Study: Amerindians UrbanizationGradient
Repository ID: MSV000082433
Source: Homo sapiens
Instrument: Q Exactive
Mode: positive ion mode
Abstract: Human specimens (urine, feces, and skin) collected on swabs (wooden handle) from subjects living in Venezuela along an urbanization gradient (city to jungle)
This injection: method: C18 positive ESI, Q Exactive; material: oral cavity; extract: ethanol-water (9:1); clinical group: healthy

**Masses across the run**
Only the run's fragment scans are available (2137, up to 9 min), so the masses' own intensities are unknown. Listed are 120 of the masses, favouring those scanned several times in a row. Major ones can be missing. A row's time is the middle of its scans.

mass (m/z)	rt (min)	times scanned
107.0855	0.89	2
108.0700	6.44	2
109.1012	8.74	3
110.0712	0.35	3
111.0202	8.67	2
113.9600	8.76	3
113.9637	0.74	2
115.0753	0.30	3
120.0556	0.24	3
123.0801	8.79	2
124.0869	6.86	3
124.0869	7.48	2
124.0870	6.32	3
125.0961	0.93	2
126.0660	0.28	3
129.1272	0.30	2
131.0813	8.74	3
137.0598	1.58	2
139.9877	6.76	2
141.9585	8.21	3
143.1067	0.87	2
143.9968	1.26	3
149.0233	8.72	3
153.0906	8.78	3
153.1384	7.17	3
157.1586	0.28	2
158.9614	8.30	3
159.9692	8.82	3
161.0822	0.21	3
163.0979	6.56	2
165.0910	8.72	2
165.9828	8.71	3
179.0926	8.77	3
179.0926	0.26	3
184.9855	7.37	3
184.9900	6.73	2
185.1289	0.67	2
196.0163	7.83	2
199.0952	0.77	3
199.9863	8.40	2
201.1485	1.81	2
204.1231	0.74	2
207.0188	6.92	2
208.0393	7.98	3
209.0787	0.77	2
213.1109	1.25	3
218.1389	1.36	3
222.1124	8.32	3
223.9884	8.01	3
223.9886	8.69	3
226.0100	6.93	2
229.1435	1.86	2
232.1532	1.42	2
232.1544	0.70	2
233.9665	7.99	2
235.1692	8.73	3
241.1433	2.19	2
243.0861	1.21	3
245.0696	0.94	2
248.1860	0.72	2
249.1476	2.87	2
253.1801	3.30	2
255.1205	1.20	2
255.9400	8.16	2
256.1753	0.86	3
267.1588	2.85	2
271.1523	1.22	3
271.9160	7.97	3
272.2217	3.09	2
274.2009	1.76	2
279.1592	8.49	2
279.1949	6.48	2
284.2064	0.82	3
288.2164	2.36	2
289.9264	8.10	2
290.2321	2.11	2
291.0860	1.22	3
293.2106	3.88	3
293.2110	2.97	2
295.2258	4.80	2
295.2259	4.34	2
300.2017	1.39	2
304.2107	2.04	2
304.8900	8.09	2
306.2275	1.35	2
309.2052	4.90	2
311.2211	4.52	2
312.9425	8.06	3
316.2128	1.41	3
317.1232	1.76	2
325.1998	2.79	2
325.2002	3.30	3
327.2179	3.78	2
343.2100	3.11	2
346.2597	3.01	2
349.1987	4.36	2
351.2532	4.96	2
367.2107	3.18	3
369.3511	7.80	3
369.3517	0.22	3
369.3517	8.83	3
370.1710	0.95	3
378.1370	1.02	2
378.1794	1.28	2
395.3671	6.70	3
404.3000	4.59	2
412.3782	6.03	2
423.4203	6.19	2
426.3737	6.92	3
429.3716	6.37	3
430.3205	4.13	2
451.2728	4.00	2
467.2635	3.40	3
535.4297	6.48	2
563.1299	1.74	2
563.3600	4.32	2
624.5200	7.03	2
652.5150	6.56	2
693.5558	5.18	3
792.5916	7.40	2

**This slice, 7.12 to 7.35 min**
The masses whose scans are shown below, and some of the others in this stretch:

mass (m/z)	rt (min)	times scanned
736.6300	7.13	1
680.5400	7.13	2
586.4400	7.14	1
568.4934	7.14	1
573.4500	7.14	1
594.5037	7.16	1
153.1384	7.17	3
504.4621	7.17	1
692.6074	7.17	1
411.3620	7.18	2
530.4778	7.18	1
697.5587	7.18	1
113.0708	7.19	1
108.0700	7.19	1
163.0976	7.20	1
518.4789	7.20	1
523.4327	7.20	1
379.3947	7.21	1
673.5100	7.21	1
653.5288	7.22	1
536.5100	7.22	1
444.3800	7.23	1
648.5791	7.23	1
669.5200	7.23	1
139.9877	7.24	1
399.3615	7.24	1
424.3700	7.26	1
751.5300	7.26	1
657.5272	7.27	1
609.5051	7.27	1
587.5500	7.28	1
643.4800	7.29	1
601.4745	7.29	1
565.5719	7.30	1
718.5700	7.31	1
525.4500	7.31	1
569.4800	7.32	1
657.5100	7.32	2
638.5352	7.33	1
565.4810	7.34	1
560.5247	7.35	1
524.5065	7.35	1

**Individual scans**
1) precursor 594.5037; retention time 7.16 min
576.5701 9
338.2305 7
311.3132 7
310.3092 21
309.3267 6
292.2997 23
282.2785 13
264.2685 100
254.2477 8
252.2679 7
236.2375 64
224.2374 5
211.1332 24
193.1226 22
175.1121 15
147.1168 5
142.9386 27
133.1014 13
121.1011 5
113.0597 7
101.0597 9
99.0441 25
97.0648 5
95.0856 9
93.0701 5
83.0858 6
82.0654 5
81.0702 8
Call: Fragments with one fitting formula: 147.1168 C11H15+, 95.0856 C7H11+, 93.0701 C7H9+, 83.0858 C6H11+, 82.0654 C5H8N+, 81.0702 C6H9+.

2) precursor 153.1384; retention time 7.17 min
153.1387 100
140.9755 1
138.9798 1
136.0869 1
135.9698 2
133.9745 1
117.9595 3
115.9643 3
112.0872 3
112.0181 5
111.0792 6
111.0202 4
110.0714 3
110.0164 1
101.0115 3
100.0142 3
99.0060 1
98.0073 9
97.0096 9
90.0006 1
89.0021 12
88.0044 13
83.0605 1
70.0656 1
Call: Tentative composition C9H17N2+. This ion alone may not settle the call.

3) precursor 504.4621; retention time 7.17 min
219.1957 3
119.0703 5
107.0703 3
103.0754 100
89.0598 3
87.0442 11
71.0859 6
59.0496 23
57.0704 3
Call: C29H62NO5+ fits the precursor's mass; [M+NH4]+ of C29H58O5. Structure not assigned.
Annotated peaks: 59.0496: C3H7O+; 71.0859: C5H11+; 87.0442: C4H7O2+; 103.0754: C5H11O2+; 119.0703: C5H11O3+

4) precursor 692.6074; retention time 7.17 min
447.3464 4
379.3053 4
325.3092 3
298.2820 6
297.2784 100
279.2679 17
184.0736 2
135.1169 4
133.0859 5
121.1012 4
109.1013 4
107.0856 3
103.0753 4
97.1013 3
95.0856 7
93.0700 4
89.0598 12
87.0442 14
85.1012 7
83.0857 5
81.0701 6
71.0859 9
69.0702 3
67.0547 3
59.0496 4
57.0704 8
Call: Fragments with one fitting formula: 95.0856 C7H11+, 89.0598 C4H9O2+, 87.0442 C4H7O2+, 85.1012 C6H13+, 81.0701 C6H9+, 71.0859 C5H11+, 57.0704 C4H9+. Formula candidates: C39H82NO8+, score 0.29.

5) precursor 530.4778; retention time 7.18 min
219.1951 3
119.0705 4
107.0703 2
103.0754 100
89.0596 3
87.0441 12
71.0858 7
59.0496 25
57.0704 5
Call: Formula C31H60O5 ([M+NH4]+), rings plus double bonds: 2. No structure assigned.
Annotated peaks: 57.0704: C4H9+; 59.0496: C3H7O+; 71.0858: C5H11+; 87.0441: C4H7O2+; 103.0754: C5H11O2+; 119.0705: C5H11O3+

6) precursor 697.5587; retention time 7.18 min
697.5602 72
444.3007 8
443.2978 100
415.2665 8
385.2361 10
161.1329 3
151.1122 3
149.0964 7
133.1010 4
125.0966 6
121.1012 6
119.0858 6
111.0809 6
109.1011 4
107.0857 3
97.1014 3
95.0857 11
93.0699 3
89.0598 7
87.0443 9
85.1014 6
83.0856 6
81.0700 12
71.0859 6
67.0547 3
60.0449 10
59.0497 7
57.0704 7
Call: Fragments with one fitting formula: 149.0964 C10H13O+, 125.0966 C8H13O+, 119.0858 C9H11+, 111.0809 C7H11O+, 95.0857 C7H11+, 89.0598 C4H9O2+, 87.0443 C4H7O2+, 85.1014 C6H13+, 83.0856 C6H11+, 81.0700 C6H9+, 71.0859 C5H11+, 60.0449 C2H6NO+, 59.0497 C3H7O+, 57.0704 C4H9+.

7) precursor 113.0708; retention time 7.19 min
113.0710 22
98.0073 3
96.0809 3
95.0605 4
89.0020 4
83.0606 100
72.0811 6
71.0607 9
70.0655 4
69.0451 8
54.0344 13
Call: Composition C5H9N2O+; not identified further. (p = 1.00).
Structure candidates for C5H8N2O [M+H]+, most likely first: 2H-pyrimidin-1-ylmethanol, OCN1C=CC=NC1 (0.24); N#CCCN1COC1 (in silico) (0.03); something else (0.73)
Annotated peaks: 54.0344: C3H4N+ (C2H5NO lost); 69.0451: C3H5N2+ (C2H4O lost); 70.0655: C4H8N+ (HNCO lost); 71.0607: C3H7N2+ (C2H2O lost); 83.0606: C4H7N2+ (CH2O lost); 113.0710: precursor

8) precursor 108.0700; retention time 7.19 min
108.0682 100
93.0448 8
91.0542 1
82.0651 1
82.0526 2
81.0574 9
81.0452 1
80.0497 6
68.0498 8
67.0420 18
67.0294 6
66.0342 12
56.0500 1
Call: Fragments with one fitting formula: 93.0448 C5H5N2+, 81.0452 C4H5N2+, 80.0497 C5H6N+, 68.0498 C4H6N+, 67.0294 C3H3N2+, 66.0342 C4H4N+.

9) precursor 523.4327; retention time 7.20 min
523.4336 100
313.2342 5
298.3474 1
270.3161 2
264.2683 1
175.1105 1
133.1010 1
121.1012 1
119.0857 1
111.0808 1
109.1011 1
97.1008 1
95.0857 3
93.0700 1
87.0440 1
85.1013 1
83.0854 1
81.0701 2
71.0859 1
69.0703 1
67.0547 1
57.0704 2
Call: Fragments with one fitting formula: 119.0857 C9H11+, 111.0808 C7H11O+, 109.1011 C8H13+, 97.1008 C7H13+, 95.0857 C7H11+, 93.0700 C7H9+, 87.0440 C4H7O2+, 85.1013 C6H13+, 83.0854 C6H11+, 81.0701 C6H9+, 71.0859 C5H11+, 69.0703 C5H9+, 67.0547 C5H7+, 57.0704 C4H9+.

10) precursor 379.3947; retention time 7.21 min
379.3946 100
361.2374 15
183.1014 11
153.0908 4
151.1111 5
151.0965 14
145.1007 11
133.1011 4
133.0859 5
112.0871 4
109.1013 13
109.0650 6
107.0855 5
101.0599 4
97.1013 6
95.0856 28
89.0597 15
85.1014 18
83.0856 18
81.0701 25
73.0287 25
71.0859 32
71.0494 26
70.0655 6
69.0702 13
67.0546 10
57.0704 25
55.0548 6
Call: Fragments with one fitting formula: 145.1007 C11H13+, 109.1013 C8H13+, 109.0650 C7H9O+, 107.0855 C8H11+, 101.0599 C5H9O2+, 97.1013 C7H13+, 95.0856 C7H11+, 89.0597 C4H9O2+, 85.1014 C6H13+, 83.0856 C6H11+, 81.0701 C6H9+, 73.0287 C3H5O2+, 71.0859 C5H11+, 71.0494 C4H7O+, 70.0655 C4H8N+, 69.0702 C5H9+, 67.0546 C5H7+, 57.0704 C4H9+, 55.0548 C4H7+. Commonly read as 89.0597 (polyethylene glycol unit), 70.0655 (proline immonium), though other structures fit.

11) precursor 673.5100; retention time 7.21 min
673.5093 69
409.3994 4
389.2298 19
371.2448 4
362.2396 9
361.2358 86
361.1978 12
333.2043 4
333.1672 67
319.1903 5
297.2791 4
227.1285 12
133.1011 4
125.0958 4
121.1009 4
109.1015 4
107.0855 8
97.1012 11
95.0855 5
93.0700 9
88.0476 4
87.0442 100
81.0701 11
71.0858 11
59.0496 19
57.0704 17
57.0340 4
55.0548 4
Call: Fragments with one fitting formula: 107.0855 C8H11+, 97.1012 C7H13+, 93.0700 C7H9+, 87.0442 C4H7O2+, 81.0701 C6H9+, 71.0858 C5H11+, 59.0496 C3H7O+, 57.0704 C4H9+.

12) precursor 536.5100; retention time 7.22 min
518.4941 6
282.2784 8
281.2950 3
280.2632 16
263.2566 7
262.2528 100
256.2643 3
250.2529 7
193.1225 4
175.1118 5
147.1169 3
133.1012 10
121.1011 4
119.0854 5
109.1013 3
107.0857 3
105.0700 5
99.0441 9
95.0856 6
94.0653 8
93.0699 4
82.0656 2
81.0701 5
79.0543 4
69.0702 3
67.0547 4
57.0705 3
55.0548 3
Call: Fragments with one fitting formula: 95.0856 C7H11+, 94.0653 C6H8N+.

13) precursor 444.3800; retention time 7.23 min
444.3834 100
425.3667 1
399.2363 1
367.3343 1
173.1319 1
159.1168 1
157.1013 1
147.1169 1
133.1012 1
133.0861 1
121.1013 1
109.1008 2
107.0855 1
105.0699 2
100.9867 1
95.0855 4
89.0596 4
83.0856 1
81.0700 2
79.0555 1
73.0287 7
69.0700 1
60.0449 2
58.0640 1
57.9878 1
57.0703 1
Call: Fragments with one fitting formula: 173.1319 C13H17+, 159.1168 C12H15+, 157.1013 C12H13+, 147.1169 C11H15+, 109.1008 C8H13+, 107.0855 C8H11+, 105.0699 C8H9+, 95.0855 C7H11+, 89.0596 C4H9O2+, 83.0856 C6H11+, 81.0700 C6H9+, 73.0287 C3H5O2+, 69.0700 C5H9+, 60.0449 C2H6NO+, 57.0703 C4H9+. Commonly read as 89.0596 (polyethylene glycol unit), though other structures fit.

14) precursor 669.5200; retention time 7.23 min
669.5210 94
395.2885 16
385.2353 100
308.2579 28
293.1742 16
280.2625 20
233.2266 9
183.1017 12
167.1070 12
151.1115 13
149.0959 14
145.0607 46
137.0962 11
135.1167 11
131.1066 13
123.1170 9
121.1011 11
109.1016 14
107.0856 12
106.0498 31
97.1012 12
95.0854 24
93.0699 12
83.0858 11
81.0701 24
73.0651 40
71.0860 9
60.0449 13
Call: Fragments with one fitting formula: 145.0607 C5H9N2O3+, 123.1170 C9H15+, 109.1016 C8H13+, 107.0856 C8H11+, 106.0498 C3H8NO3+, 97.1012 C7H13+, 95.0854 C7H11+, 93.0699 C7H9+, 83.0858 C6H11+, 81.0701 C6H9+, 73.0651 C4H9O+, 71.0860 C5H11+, 60.0449 C2H6NO+.

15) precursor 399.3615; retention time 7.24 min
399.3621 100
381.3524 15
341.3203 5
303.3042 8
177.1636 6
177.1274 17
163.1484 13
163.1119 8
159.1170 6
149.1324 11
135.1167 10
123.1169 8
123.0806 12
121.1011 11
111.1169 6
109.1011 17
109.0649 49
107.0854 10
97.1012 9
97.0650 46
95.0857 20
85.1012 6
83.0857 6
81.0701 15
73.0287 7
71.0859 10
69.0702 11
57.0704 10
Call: Tentatively campest-4-en-3-one, CC(C)C(C)CCC(C)C1CCC2C3CCC4=CC(=O)CCC4(C)C3CCC12C (C28H46O, [M+H]+). (p = 0.67).
Structure candidates for C28H46O [M+H]+, most likely first: campest-4-en-3-one, CC(C)C(C)CCC(C)C1CCC2C3CCC4=CC(=O)CCC4(C)C3CCC12C (0.67); CCC(C)CCCC(C)C1CCC2C3CCC4=CC(=O)CCC4(C)C3CCC12C (0.03); something else (0.30)
Annotated peaks: 57.0704: C4H9+; 69.0702: C5H9+; 71.0859: C5H11+; 81.0701: C6H9+; 83.0857: C6H11+; 85.1012: C6H13+; 95.0857: C7H11+; 97.0650: C6H9O+; 97.1012: C7H13+; 107.0854: C8H11+; 109.0649: C7H9O+; 109.1011: C8H13+; 111.1169: C8H15+; 123.0806: C8H11O+; 123.1169: C9H15+; 149.1324: C11H17+; 159.1170: C12H15+; 163.1119: C11H15O+; 163.1484: C12H19+; 177.1274: C12H17O+; 177.1636: C13H21+; 303.3042: C22H39+ (C6H8O lost); 341.3203: C25H41+ (C3H6O lost); 381.3524: C28H45+ (H2O lost); 399.3621: precursor

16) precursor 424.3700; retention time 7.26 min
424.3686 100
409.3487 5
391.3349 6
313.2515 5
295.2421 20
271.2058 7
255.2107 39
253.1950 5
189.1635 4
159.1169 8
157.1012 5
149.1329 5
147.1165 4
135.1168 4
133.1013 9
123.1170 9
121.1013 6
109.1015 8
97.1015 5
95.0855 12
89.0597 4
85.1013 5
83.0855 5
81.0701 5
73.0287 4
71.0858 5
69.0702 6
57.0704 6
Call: Fragments with one fitting formula: 159.1169 C12H15+, 157.1012 C12H13+, 149.1329 C11H17+, 147.1165 C11H15+, 123.1170 C9H15+, 109.1015 C8H13+, 97.1015 C7H13+, 95.0855 C7H11+, 89.0597 C4H9O2+, 85.1013 C6H13+, 83.0855 C6H11+, 81.0701 C6H9+, 73.0287 C3H5O2+, 71.0858 C5H11+, 69.0702 C5H9+, 57.0704 C4H9+.

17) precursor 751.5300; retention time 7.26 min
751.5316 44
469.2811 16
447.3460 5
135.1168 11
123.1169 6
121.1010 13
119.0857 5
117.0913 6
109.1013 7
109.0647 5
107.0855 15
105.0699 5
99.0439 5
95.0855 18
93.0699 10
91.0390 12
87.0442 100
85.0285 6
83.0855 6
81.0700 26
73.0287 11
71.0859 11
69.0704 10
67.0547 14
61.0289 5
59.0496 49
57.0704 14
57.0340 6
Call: Fragments with one fitting formula: 123.1169 C9H15+, 119.0857 C9H11+, 117.0913 C6H13O2+, 109.1013 C8H13+, 107.0855 C8H11+, 105.0699 C8H9+, 95.0855 C7H11+, 93.0699 C7H9+, 91.0390 C3H7O3+, 87.0442 C4H7O2+, 85.0285 C4H5O2+, 83.0855 C6H11+, 81.0700 C6H9+, 73.0287 C3H5O2+, 71.0859 C5H11+, 69.0704 C5H9+, 67.0547 C5H7+, 61.0289 C2H5O2+, 59.0496 C3H7O+, 57.0704 C4H9+, 57.0340 C3H5O+. Formula candidates: C50H71O5+, score 0.35; C43H76O8P+, score 0.15.

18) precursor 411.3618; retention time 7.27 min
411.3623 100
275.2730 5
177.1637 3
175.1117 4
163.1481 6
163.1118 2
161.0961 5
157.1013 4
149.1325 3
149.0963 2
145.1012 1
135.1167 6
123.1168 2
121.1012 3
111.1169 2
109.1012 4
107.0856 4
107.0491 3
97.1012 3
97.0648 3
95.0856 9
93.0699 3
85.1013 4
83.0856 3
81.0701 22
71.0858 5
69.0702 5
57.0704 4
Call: Composition C29H47O+; not identified further. (p = 0.99). Class: Steroids and steroid derivatives.
Annotated peaks: 57.0704: C4H9+; 69.0702: C5H9+; 71.0858: C5H11+; 81.0701: C6H9+; 83.0856: C6H11+; 85.1013: C6H13+; 93.0699: C7H9+; 95.0856: C7H11+; 97.0648: C6H9O+; 97.1012: C7H13+; 107.0491: C7H7O+; 107.0856: C8H11+; 109.1012: C8H13+; 111.1169: C8H15+; 123.1168: C9H15+; 145.1012: C11H13+; 149.0963: C10H13O+; 149.1325: C11H17+; 157.1013: C12H13+; 161.0961: C11H13O+; 163.1118: C11H15O+; 163.1481: C12H19+; 175.1117: C12H15O+; 177.1637: C13H21+; 275.2730: C20H35+; 411.3623: precursor

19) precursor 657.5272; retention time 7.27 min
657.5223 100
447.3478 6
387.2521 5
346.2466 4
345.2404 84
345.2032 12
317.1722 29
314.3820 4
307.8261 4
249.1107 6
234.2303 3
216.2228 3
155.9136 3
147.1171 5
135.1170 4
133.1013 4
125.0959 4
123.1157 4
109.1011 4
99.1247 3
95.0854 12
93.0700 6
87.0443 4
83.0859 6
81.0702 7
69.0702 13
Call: Fragments with one fitting formula: 147.1171 C11H15+, 95.0854 C7H11+, 93.0700 C7H9+, 83.0859 C6H11+, 81.0702 C6H9+, 69.0702 C5H9+.

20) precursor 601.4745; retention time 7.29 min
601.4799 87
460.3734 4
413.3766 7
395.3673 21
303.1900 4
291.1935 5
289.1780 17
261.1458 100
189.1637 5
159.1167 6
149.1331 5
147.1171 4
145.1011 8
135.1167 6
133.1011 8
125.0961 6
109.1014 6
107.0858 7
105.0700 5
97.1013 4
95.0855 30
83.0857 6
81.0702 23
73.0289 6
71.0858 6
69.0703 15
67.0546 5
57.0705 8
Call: Fragments with one fitting formula: 159.1167 C12H15+, 149.1331 C11H17+, 145.1011 C11H13+, 109.1014 C8H13+, 107.0858 C8H11+, 105.0700 C8H9+, 95.0855 C7H11+, 83.0857 C6H11+, 81.0702 C6H9+, 73.0289 C3H5O2+, 71.0858 C5H11+, 69.0703 C5H9+, 67.0546 C5H7+, 57.0705 C4H9+.

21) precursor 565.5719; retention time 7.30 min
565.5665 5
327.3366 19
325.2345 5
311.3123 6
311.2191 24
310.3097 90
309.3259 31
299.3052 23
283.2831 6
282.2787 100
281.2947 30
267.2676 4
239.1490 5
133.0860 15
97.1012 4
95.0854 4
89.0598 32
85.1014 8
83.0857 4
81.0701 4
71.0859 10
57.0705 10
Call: Fragments with one fitting formula: 89.0598 C4H9O2+, 85.1014 C6H13+, 71.0859 C5H11+, 57.0705 C4H9+. Commonly read as 89.0598 (polyethylene glycol unit), though other structures fit.

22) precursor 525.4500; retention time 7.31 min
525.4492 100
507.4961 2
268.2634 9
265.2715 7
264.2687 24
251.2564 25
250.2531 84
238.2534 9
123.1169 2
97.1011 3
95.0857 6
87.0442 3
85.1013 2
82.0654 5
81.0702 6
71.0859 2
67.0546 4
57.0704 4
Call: Tentative composition C30H62NaO5+. This ion alone may not settle the call. Some main peaks are unassigned, so the spectrum may be mixed.

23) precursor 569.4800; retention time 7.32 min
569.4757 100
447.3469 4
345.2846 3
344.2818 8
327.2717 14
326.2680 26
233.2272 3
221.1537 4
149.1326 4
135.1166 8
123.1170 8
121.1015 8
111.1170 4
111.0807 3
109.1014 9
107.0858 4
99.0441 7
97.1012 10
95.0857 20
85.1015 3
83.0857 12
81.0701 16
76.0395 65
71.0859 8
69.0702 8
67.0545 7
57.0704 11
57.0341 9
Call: Fragments with one fitting formula: 149.1326 C11H17+, 123.1170 C9H15+, 111.1170 C8H15+, 111.0807 C7H11O+, 109.1014 C8H13+, 107.0858 C8H11+, 97.1012 C7H13+, 95.0857 C7H11+, 85.1015 C6H13+, 83.0857 C6H11+, 81.0701 C6H9+, 76.0395 C2H6NO2+, 71.0859 C5H11+, 69.0702 C5H9+, 67.0545 C5H7+, 57.0704 C4H9+, 57.0341 C3H5O+.

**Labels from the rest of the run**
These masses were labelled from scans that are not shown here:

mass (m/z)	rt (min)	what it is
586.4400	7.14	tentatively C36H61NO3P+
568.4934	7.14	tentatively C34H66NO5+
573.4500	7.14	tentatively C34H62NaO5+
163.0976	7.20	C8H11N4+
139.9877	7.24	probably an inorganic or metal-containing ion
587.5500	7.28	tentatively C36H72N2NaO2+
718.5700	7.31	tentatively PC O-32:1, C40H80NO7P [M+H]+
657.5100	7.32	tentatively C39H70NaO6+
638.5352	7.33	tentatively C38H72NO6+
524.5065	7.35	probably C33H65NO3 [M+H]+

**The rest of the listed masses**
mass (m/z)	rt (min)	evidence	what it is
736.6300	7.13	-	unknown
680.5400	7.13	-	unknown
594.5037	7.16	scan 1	unknown
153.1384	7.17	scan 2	tentatively C9H17N2+
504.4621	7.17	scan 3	probably C29H58O5 [M+NH4]+
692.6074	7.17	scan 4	unknown
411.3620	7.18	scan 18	C29H47O+
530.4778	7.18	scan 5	probably C31H60O5 [M+NH4]+
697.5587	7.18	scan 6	unknown
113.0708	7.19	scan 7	C5H9N2O+
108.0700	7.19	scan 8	unknown
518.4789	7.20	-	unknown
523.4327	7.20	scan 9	unknown
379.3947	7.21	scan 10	unknown
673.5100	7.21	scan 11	unknown
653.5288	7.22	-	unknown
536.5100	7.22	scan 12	unknown
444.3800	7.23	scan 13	unknown
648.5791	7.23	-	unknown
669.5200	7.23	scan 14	unknown
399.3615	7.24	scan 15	tentatively campest-4-en-3-one, C28H46O [M+H]+
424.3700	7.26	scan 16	unknown
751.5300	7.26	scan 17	unknown
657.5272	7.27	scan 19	unknown
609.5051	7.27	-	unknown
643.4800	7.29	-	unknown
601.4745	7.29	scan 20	unknown
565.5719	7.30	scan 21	unknown
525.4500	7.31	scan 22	tentatively C30H62NaO5+ (the spectrum may be mixed)
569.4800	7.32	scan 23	unknown
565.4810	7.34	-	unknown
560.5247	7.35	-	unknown